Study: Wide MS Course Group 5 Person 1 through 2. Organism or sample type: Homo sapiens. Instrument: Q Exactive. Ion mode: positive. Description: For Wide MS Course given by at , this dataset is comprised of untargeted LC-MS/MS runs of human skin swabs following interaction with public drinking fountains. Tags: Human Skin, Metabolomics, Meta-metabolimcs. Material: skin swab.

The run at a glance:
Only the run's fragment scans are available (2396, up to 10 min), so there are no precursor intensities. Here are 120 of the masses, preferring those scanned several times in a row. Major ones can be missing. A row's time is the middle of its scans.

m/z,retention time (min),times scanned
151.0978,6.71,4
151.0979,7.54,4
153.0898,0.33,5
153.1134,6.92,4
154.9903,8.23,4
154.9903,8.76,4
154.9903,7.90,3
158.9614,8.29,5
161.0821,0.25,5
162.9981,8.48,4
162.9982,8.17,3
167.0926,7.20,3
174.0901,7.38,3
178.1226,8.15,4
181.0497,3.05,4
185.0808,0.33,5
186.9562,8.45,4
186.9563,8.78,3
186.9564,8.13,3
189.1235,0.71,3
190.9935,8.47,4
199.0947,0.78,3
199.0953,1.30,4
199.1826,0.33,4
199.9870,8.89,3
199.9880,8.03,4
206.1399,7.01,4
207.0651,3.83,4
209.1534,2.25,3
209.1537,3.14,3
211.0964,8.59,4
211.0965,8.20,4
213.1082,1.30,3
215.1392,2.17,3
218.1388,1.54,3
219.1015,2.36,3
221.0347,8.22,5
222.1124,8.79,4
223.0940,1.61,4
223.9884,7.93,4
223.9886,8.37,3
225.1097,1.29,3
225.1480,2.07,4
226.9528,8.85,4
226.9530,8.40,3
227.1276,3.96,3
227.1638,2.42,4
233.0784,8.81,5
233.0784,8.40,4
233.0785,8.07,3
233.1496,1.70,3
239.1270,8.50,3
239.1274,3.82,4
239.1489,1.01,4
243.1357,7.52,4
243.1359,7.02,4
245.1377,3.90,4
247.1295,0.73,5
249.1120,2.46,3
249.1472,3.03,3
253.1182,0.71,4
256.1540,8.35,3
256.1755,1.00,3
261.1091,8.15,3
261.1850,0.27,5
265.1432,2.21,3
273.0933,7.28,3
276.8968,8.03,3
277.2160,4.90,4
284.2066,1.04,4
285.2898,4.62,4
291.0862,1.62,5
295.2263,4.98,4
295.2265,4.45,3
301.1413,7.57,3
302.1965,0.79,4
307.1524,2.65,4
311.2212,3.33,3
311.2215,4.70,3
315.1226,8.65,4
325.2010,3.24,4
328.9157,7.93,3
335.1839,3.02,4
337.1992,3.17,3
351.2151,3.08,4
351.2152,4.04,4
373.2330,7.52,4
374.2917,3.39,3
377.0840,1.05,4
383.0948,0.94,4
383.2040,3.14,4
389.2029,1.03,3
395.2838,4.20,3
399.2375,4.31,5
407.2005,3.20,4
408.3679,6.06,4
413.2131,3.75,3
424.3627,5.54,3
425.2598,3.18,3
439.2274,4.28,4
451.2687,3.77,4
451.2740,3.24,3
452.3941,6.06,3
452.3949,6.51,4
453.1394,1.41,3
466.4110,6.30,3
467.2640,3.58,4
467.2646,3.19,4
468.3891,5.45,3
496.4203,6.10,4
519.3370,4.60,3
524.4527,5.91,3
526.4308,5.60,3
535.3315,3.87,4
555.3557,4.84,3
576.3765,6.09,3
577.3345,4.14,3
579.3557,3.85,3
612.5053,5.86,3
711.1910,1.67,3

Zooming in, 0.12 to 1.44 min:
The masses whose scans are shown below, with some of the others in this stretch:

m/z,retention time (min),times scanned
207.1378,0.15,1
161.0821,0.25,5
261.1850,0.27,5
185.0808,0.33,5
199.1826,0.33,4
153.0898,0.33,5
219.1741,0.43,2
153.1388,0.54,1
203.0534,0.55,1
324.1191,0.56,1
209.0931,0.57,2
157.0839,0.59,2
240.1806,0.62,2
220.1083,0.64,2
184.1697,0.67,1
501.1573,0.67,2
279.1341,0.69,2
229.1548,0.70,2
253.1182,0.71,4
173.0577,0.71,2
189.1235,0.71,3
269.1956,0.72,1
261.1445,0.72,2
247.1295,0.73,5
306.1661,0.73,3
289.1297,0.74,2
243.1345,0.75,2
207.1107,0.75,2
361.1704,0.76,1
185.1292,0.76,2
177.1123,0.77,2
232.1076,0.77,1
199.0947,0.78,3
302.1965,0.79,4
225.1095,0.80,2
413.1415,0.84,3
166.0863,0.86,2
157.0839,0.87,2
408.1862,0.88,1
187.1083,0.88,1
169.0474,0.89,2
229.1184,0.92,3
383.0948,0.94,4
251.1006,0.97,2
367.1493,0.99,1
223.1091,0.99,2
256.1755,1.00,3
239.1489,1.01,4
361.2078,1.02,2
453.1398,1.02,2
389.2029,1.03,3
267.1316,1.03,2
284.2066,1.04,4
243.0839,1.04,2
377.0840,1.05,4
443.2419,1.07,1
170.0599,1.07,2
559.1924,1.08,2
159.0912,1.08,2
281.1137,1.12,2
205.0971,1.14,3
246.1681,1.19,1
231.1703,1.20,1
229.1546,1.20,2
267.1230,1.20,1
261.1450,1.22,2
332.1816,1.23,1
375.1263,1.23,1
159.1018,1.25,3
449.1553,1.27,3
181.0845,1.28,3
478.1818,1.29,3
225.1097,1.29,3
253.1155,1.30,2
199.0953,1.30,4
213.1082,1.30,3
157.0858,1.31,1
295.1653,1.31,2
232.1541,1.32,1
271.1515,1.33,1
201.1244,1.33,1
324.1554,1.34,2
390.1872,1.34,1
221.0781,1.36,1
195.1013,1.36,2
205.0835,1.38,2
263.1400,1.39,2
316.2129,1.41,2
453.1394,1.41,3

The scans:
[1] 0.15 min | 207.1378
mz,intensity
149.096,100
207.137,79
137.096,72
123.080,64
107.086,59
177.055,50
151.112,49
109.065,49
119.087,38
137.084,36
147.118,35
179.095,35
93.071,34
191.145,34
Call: Likely formula C13H18O2 ([M+H]+, ion C13H19O2+).

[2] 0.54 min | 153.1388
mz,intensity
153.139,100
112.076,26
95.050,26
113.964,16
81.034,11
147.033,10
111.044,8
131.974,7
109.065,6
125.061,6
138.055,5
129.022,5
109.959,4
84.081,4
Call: Ion formula probably C9H17N2+. Another ion of the same compound would help confirm this.

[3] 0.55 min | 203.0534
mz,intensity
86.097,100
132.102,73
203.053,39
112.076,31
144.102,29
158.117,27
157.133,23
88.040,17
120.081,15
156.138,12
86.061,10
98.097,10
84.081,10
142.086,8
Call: Ion formula probably C7H8N4NaO2+. Another ion of the same compound would help confirm this. Much of the strong signal is not assigned to this ion.

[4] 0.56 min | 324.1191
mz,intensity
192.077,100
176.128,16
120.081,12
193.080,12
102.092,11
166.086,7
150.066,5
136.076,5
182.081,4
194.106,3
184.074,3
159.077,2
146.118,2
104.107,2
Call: Tentative formulas, best first: C14H18N3O6+, score 0.57. Top candidate: [M+H]+ of C14H17N3O6. Under C14H18N3O6+: peaks explained: 192.077 C9H10N3O2+, 182.081 C9H12NO3+, 166.086 C9H12NO2+, 150.066 C7H8N3O+, 136.076 C8H10NO+, 120.081 C8H10N+, 102.092 C5H12NO+. Mass differences fit C5H8O4 to 192.077.

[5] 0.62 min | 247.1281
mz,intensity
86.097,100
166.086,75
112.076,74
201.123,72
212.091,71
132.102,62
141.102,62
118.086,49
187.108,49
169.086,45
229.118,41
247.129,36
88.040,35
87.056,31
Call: Likely formula C10H18N2O5 ([M+H]+, ion C10H19N2O5+).
Fragment ions:
86.097 C5H12N+
87.056 C3H7N2O+
88.040 C3H6NO2+
112.076 C6H10NO+
118.086 C5H12NO2+
132.102 C6H14NO2+
141.102 C7H13N2O+
166.086 C9H12NO2+
169.086 C9H13O3+
187.108 C8H15N2O3+
201.123 C9H17N2O3+
212.091 C10H14NO4+
229.118 C10H17N2O4+
247.129 C10H19N2O5+ (precursor)

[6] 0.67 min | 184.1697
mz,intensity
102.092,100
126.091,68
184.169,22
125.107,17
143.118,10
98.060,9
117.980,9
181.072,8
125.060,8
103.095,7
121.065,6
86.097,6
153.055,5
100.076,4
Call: Likely formula C11H21NO ([M+H]+, ion C11H22NO+).
Fragment ions:
86.097 C5H12N+
98.060 C5H8NO+
100.076 C5H10NO+
102.092 C5H12NO+
126.091 C7H12NO+
184.169 C11H22NO+ (precursor)

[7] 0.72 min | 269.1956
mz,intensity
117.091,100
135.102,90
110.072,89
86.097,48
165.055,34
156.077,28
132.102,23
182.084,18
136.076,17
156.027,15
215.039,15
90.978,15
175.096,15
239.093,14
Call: Possibly a dimer of the ion at 135.102. By mass alone: 156.077 C6H10N3O2+, 136.076 C8H10NO+, 135.102 C6H15O3+, 132.102 C6H14NO2+, 86.097 C5H12N+.

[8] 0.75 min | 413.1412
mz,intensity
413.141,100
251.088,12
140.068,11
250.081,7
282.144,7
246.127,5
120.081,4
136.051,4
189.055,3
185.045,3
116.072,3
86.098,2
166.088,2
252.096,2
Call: Mass differences fit C6H10O5 to 251.088. By mass alone: 120.081 C8H10N+.

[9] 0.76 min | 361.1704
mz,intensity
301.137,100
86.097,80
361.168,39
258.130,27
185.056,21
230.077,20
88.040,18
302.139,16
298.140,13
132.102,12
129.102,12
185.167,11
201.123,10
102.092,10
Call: By mass alone: 132.102 C6H14NO2+, 129.102 C6H13N2O+, 102.092 C5H12NO+, 88.040 C3H6NO2+, 86.097 C5H12N+.

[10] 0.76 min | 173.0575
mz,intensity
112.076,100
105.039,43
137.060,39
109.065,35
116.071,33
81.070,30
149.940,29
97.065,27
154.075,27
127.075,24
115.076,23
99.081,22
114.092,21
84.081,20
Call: By mass alone: 109.065 C7H9O+, 97.065 C6H9O+, 84.081 C5H10N+, 81.070 C6H9+.

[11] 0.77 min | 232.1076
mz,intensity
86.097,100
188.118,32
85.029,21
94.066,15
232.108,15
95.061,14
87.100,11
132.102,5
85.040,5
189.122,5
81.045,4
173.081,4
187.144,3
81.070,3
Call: Ion formula probably C12H14N3O2+. The call may need more than this one scan.

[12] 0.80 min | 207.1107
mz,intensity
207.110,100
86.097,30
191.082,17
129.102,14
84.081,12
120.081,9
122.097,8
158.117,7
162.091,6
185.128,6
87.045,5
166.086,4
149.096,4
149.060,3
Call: Likely formula C9H16N2O2 ([M+Na]+, ion C9H16N2NaO2+). Another ion of the same compound would help confirm this.
Fragment ions:
84.081 C5H10N+
86.097 C5H12N+
87.045 C4H7O2+
120.081 C8H10N+
122.097 C8H12N+
129.102 C6H13N2O+
158.117 C8H16NO2+
166.086 C9H12NO2+
207.110 C9H16N2NaO2+ (precursor)

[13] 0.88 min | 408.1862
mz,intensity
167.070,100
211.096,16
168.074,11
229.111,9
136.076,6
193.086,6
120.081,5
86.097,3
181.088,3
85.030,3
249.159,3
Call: [M+NH4]+ of C17H26O10; a weak lead is COc1cc(CC(O)CO)cc(OC)c1OC1OC(CO)C(O)C(O)C1O or something close to it.
Fragment ions:
167.070 C9H11O3+
193.086 C11H13O3+
211.096 C11H15O4+

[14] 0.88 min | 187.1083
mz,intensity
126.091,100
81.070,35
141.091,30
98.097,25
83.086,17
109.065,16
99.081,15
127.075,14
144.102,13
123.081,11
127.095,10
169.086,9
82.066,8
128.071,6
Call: Likely formula C8H14N2O3 ([M+H]+, ion C8H15N2O3+).
Fragment ions:
81.070 C6H9+
82.066 C5H8N+
83.086 C6H11+
98.097 C6H12N+
99.081 C6H11O+
109.065 C7H9O+
126.091 C7H12NO+
127.075 C7H11O2+
128.071 C6H10NO2+
144.102 C7H14NO2+

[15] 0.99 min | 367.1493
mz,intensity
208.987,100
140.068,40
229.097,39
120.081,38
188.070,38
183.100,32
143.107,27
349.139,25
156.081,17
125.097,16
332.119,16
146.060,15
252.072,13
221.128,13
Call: Likely formula C17H22N2O7 ([M+H]+, ion C17H23N2O7+).
Chance of each structure for C17H22N2O7 [M+H]+:
1-beta-D-Glucopyranosyl-L-tryptophan, NC(Cc1cn(C2OC(CO)C(O)C(O)C2O)c2ccccc12)C(=O)O (0.16)
none of these (0.84)
Fragment ions:
120.081 C8H10N+
125.097 C8H13O+
143.107 C8H15O2+
146.060 C9H8NO+
156.081 C11H10N+
188.070 C11H10NO2+
221.128 C12H17N2O2+
229.097 C13H13N2O2+
349.139 C17H21N2O6+

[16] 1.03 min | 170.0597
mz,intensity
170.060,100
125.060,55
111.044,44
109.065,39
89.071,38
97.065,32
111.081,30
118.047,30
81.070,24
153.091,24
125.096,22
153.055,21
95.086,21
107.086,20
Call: Ion formula C11H8NO+; adduct and structure open. Another ion of the same compound would help confirm this. Much of the strong signal is not assigned to this ion.

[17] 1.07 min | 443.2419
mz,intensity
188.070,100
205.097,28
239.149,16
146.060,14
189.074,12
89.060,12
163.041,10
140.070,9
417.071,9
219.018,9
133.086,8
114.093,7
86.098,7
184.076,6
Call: By mass alone: 133.086 C6H13O3+, 89.060 C4H9O2+.

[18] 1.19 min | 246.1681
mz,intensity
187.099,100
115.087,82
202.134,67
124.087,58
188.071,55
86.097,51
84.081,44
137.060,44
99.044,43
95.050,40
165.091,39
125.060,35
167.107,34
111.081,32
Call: Unassigned.

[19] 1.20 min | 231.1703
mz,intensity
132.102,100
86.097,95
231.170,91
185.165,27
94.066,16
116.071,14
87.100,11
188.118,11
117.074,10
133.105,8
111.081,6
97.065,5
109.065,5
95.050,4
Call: Likely formula C11H22N2O3 ([M+H]+, ion C11H23N2O3+). Likely class: Carboxylic acids and derivatives.
Chance of each structure for C11H22N2O3 [M+H]+:
Valylleucine, CC(C)CC(NC(=O)C(N)C(C)C)C(=O)O (0.25)
ValylIsoleucine, CCC(C)C(NC(=O)C(N)C(C)C)C(=O)O (0.11)
Leucylvaline, CC(C)CC(N)C(=O)NC(C(=O)O)C(C)C (0.04)
none of these (0.60)
Fragment ions:
86.097 C5H12N+
94.066 C6H8N+
95.050 C6H7O+
97.065 C6H9O+
109.065 C7H9O+
111.081 C7H11O+
116.071 C5H10NO2+
132.102 C6H14NO2+
185.165 C10H21N2O+
231.170 C11H23N2O3+ (precursor)

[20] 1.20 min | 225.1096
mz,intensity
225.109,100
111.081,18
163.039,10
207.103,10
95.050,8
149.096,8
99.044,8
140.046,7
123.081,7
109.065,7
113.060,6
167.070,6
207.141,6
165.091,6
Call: Ion formula probably C10H18NaO4+. This scan alone may not settle the call.
Fragment ions:
95.050 C6H7O+
99.044 C5H7O2+
109.065 C7H9O+
111.081 C7H11O+
113.060 C6H9O2+
149.096 C10H13O+
165.091 C10H13O2+
225.109 C10H18NaO4+ (precursor)

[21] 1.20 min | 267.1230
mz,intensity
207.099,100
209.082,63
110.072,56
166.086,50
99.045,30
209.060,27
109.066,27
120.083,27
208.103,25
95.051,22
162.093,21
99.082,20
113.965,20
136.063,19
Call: By mass alone: 99.045 C5H7O2+.

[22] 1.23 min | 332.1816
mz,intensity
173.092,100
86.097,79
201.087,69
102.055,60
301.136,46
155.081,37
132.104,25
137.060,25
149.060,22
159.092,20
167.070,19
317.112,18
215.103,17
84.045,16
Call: Ion formula probably C14H26N3O6+.
Fragment ions:
84.045 C4H6NO+
86.097 C5H12N+
102.055 C4H8NO2+
137.060 C8H9O2+
149.060 C9H9O2+
155.081 C7H11N2O2+
159.092 C10H11N2+
167.070 C9H11O3+
173.092 C7H13N2O3+
201.087 C8H13N2O4+
215.103 C9H15N2O4+

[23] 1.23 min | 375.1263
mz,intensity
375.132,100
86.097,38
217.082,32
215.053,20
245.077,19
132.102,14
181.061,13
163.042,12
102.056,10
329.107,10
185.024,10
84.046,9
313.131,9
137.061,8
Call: By mass alone: 132.102 C6H14NO2+, 86.097 C5H12N+.

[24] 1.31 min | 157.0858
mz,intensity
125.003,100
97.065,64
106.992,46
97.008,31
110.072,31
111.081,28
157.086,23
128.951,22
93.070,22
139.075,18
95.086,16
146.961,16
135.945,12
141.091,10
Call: Likely formula C8H12O3 ([M+H]+, ion C8H13O3+). Much of the strong signal is not assigned to this ion.

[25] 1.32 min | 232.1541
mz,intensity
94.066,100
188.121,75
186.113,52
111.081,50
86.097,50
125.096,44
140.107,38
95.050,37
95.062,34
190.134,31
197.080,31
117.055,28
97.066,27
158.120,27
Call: Ion formula probably C11H22NO4+.

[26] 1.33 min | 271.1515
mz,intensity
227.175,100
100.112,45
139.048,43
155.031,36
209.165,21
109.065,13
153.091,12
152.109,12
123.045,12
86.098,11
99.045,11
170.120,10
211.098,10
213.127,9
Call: By mass alone: 100.112 C6H14N+.

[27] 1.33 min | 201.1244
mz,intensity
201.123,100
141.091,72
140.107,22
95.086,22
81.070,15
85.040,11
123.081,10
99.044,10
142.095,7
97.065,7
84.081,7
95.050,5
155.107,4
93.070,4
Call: Likely formula C9H16N2O3 ([M+H]+, ion C9H17N2O3+).
Fragment ions:
81.070 C6H9+
84.081 C5H10N+
85.040 C3H5N2O+
93.070 C7H9+
95.050 C6H7O+
95.086 C7H11+
97.065 C6H9O+
99.044 C5H7O2+
140.107 C8H14NO+
141.091 C8H13O2+
201.123 C9H17N2O3+ (precursor)

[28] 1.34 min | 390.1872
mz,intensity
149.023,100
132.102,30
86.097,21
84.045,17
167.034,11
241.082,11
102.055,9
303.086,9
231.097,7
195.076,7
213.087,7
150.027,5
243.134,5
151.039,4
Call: [M+H]+ of C16H27N3O8; a weak lead is Glu-Glu-Ile, CCC(C)C(NC(=O)C(CCC(=O)O)NC(=O)C(N)CCC(=O)O)C(=O)O or something close to it. Likely class: Polypeptides.
Fragment ions:
84.045 C4H6NO+
86.097 C5H12N+
102.055 C4H8NO2+
132.102 C6H14NO2+
149.023 C8H5O3+
151.039 C8H7O3+
167.034 C8H7O4+
195.076 C9H11N2O3+
213.087 C9H13N2O4+
231.097 C9H15N2O5+
241.082 C10H13N2O5+
243.134 C11H19N2O4+

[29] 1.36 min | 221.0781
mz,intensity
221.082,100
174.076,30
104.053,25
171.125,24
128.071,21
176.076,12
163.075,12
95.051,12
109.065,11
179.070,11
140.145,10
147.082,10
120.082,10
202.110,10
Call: By mass alone: 109.065 C7H9O+.

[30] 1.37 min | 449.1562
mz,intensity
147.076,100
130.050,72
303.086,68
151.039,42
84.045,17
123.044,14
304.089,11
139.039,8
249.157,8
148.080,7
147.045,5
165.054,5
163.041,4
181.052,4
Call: Likely formula C21H24N2O9 ([M+H]+, ion C21H25N2O9+).
Chance of each structure for C21H24N2O9 [M+H]+:
NC(=O)CCC(NCc1c(O)cc(O)c2c1OC(c1ccc(O)c(O)c1)C(O)C2)C(=O)O (in silico) (0.15)
none of these (0.85)
Fragment ions:
84.045 C4H6NO+
123.044 C7H7O2+
130.050 C5H8NO3+
139.039 C7H7O3+
147.045 C9H7O2+
147.076 C5H11N2O3+
151.039 C8H7O3+
165.054 C9H9O3+
303.086 C16H15O6+

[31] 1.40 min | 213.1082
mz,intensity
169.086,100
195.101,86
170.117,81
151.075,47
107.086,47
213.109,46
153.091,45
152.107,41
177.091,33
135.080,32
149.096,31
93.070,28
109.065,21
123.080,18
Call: Unassigned.

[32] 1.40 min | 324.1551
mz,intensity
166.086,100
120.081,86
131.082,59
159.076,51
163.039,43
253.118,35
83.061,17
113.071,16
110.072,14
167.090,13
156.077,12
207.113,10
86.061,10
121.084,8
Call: Likely Ala-Ser-Phe, CC(N)C(=O)NC(CO)C(=O)NC(Cc1ccccc1)C(=O)O or a close isomer (C15H21N3O5, [M+H]+). Likely class: Polypeptides.
Fragment ions:
83.061 C4H7N2+
86.061 C4H8NO+
110.072 C5H8N3+
113.071 C5H9N2O+
120.081 C8H10N+
131.082 C5H11N2O2+
156.077 C6H10N3O2+
159.076 C6H11N2O3+
163.039 C9H7O3+
166.086 C9H12NO2+
207.113 C11H15N2O2+
253.118 C12H17N2O4+

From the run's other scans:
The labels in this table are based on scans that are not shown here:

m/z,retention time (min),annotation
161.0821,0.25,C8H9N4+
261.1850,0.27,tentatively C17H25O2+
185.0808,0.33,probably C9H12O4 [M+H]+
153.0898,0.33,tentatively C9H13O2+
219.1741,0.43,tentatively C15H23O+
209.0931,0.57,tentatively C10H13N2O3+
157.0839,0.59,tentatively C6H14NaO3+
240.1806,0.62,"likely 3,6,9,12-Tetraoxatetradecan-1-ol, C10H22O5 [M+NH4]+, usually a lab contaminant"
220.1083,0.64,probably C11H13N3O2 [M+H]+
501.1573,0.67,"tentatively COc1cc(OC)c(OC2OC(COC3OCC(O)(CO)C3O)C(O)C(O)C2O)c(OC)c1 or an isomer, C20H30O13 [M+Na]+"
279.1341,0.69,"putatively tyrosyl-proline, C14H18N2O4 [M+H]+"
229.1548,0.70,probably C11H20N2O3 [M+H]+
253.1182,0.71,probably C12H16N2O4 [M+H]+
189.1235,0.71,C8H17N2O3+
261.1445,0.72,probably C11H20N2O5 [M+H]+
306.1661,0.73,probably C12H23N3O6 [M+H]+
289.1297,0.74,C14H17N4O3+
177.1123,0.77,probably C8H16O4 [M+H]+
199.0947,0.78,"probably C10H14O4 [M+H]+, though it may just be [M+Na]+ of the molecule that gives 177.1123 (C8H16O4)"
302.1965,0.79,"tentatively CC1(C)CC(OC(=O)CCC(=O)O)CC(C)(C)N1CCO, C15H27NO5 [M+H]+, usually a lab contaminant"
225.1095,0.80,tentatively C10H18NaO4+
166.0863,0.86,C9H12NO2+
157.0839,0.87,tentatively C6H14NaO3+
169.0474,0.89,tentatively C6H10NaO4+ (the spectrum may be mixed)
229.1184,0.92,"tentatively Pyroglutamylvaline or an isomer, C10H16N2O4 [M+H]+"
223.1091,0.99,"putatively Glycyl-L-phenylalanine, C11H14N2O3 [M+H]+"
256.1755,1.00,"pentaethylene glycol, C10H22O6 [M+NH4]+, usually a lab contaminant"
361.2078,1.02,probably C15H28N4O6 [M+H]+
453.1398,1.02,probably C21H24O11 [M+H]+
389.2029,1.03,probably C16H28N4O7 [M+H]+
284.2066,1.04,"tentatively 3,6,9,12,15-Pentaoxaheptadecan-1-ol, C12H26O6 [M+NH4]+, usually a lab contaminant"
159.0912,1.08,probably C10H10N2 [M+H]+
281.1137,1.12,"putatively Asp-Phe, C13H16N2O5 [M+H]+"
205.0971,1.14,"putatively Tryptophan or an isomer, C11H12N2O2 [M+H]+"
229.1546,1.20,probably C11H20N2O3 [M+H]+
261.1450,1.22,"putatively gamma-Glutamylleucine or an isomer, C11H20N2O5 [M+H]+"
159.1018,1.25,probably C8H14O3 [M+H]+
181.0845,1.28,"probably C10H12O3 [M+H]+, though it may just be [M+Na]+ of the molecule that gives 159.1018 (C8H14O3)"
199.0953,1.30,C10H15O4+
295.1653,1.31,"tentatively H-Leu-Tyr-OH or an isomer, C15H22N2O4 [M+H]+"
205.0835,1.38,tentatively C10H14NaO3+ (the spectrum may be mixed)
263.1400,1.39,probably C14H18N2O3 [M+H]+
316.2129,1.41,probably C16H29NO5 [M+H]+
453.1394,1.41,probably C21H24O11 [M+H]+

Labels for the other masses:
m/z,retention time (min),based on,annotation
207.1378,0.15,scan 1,probably C13H18O2 [M+H]+
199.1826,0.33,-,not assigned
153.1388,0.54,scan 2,tentatively C9H17N2+
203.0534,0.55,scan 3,tentatively C7H8N4NaO2+ (the spectrum may be mixed)
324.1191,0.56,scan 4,not assigned
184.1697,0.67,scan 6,probably C11H21NO [M+H]+
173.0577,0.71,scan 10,not assigned
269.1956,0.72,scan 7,not assigned
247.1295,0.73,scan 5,probably C10H18N2O5 [M+H]+
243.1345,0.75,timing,probably [M+H-H2O]+ of the molecule that gives 261.1445 (C11H20N2O5)
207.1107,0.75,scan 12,probably C9H16N2O2 [M+Na]+
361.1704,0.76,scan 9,not assigned
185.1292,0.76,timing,probably [M+H]+ of the molecule that gives 207.1107 (C9H16N2O2)
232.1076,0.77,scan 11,tentatively C12H14N3O2+
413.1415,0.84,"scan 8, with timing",probably [M+Na]+ of the molecule that gives 408.1862 (tentatively COc1cc(CC(O)CO)cc(OC)c1OC1OC(CO)C(O)C(O)C1O or an isomer)
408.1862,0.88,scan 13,"tentatively COc1cc(CC(O)CO)cc(OC)c1OC1OC(CO)C(O)C(O)C1O or an isomer, C17H26O10 [M+NH4]+"
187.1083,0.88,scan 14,probably C8H14N2O3 [M+H]+
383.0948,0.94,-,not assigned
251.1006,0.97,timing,probably [M+Na]+ of the molecule that gives 229.1184 (tentatively Pyroglutamylvaline or an isomer)
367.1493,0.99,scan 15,probably C17H22N2O7 [M+H]+
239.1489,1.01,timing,"probably [M+H]+ of the molecule that gives 256.1755 (pentaethylene glycol), usually a lab contaminant"
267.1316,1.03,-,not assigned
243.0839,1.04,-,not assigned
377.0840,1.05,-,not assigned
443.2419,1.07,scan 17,not assigned
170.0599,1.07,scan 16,probably C11H8NO+ (the spectrum may be mixed)
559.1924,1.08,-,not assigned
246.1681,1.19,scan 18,not assigned
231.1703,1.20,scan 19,probably C11H22N2O3 [M+H]+
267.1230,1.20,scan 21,not assigned
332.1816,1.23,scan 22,tentatively C14H26N3O6+
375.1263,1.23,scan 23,not assigned
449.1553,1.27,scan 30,probably C21H24N2O9 [M+H]+
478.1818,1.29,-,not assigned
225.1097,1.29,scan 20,tentatively C10H18NaO4+
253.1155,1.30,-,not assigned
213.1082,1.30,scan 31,not assigned
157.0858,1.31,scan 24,probably C8H12O3 [M+H]+ (the spectrum may be mixed)
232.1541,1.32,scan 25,tentatively C11H22NO4+
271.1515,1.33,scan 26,not assigned
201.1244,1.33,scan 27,probably C9H16N2O3 [M+H]+
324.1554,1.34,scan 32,"likely Ala-Ser-Phe or an isomer, C15H21N3O5 [M+H]+"
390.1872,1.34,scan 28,"tentatively Glu-Glu-Ile or an isomer, C16H27N3O8 [M+H]+"
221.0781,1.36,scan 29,not assigned
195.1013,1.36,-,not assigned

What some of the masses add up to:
- At 0.72 min, 2 masses probably come from one molecule, C11H20N2O5: 261.1445 [M+H]+ and 243.1345 [M+H-H2O]+.
- At 0.75 min, 2 masses probably come from one molecule, C9H16N2O2: 207.1107 [M+Na]+ and 185.1292 [M+H]+.
- At 0.88 min, 2 masses probably come from one molecule, tentatively COc1cc(CC(O)CO)cc(OC)c1OC1OC(CO)C(O)C(O)C1O or an isomer (C17H26O10): 408.1862 [M+NH4]+ and 413.1415 [M+Na]+.
- At 0.92 min, 2 masses probably come from one molecule, tentatively Pyroglutamylvaline or an isomer (C10H16N2O4): 229.1184 [M+H]+ and 251.1006 [M+Na]+.
- At 1.00 min, 2 masses probably come from one molecule, pentaethylene glycol (C10H22O6), usually a lab contaminant: 256.1755 [M+NH4]+ and 239.1489 [M+H]+.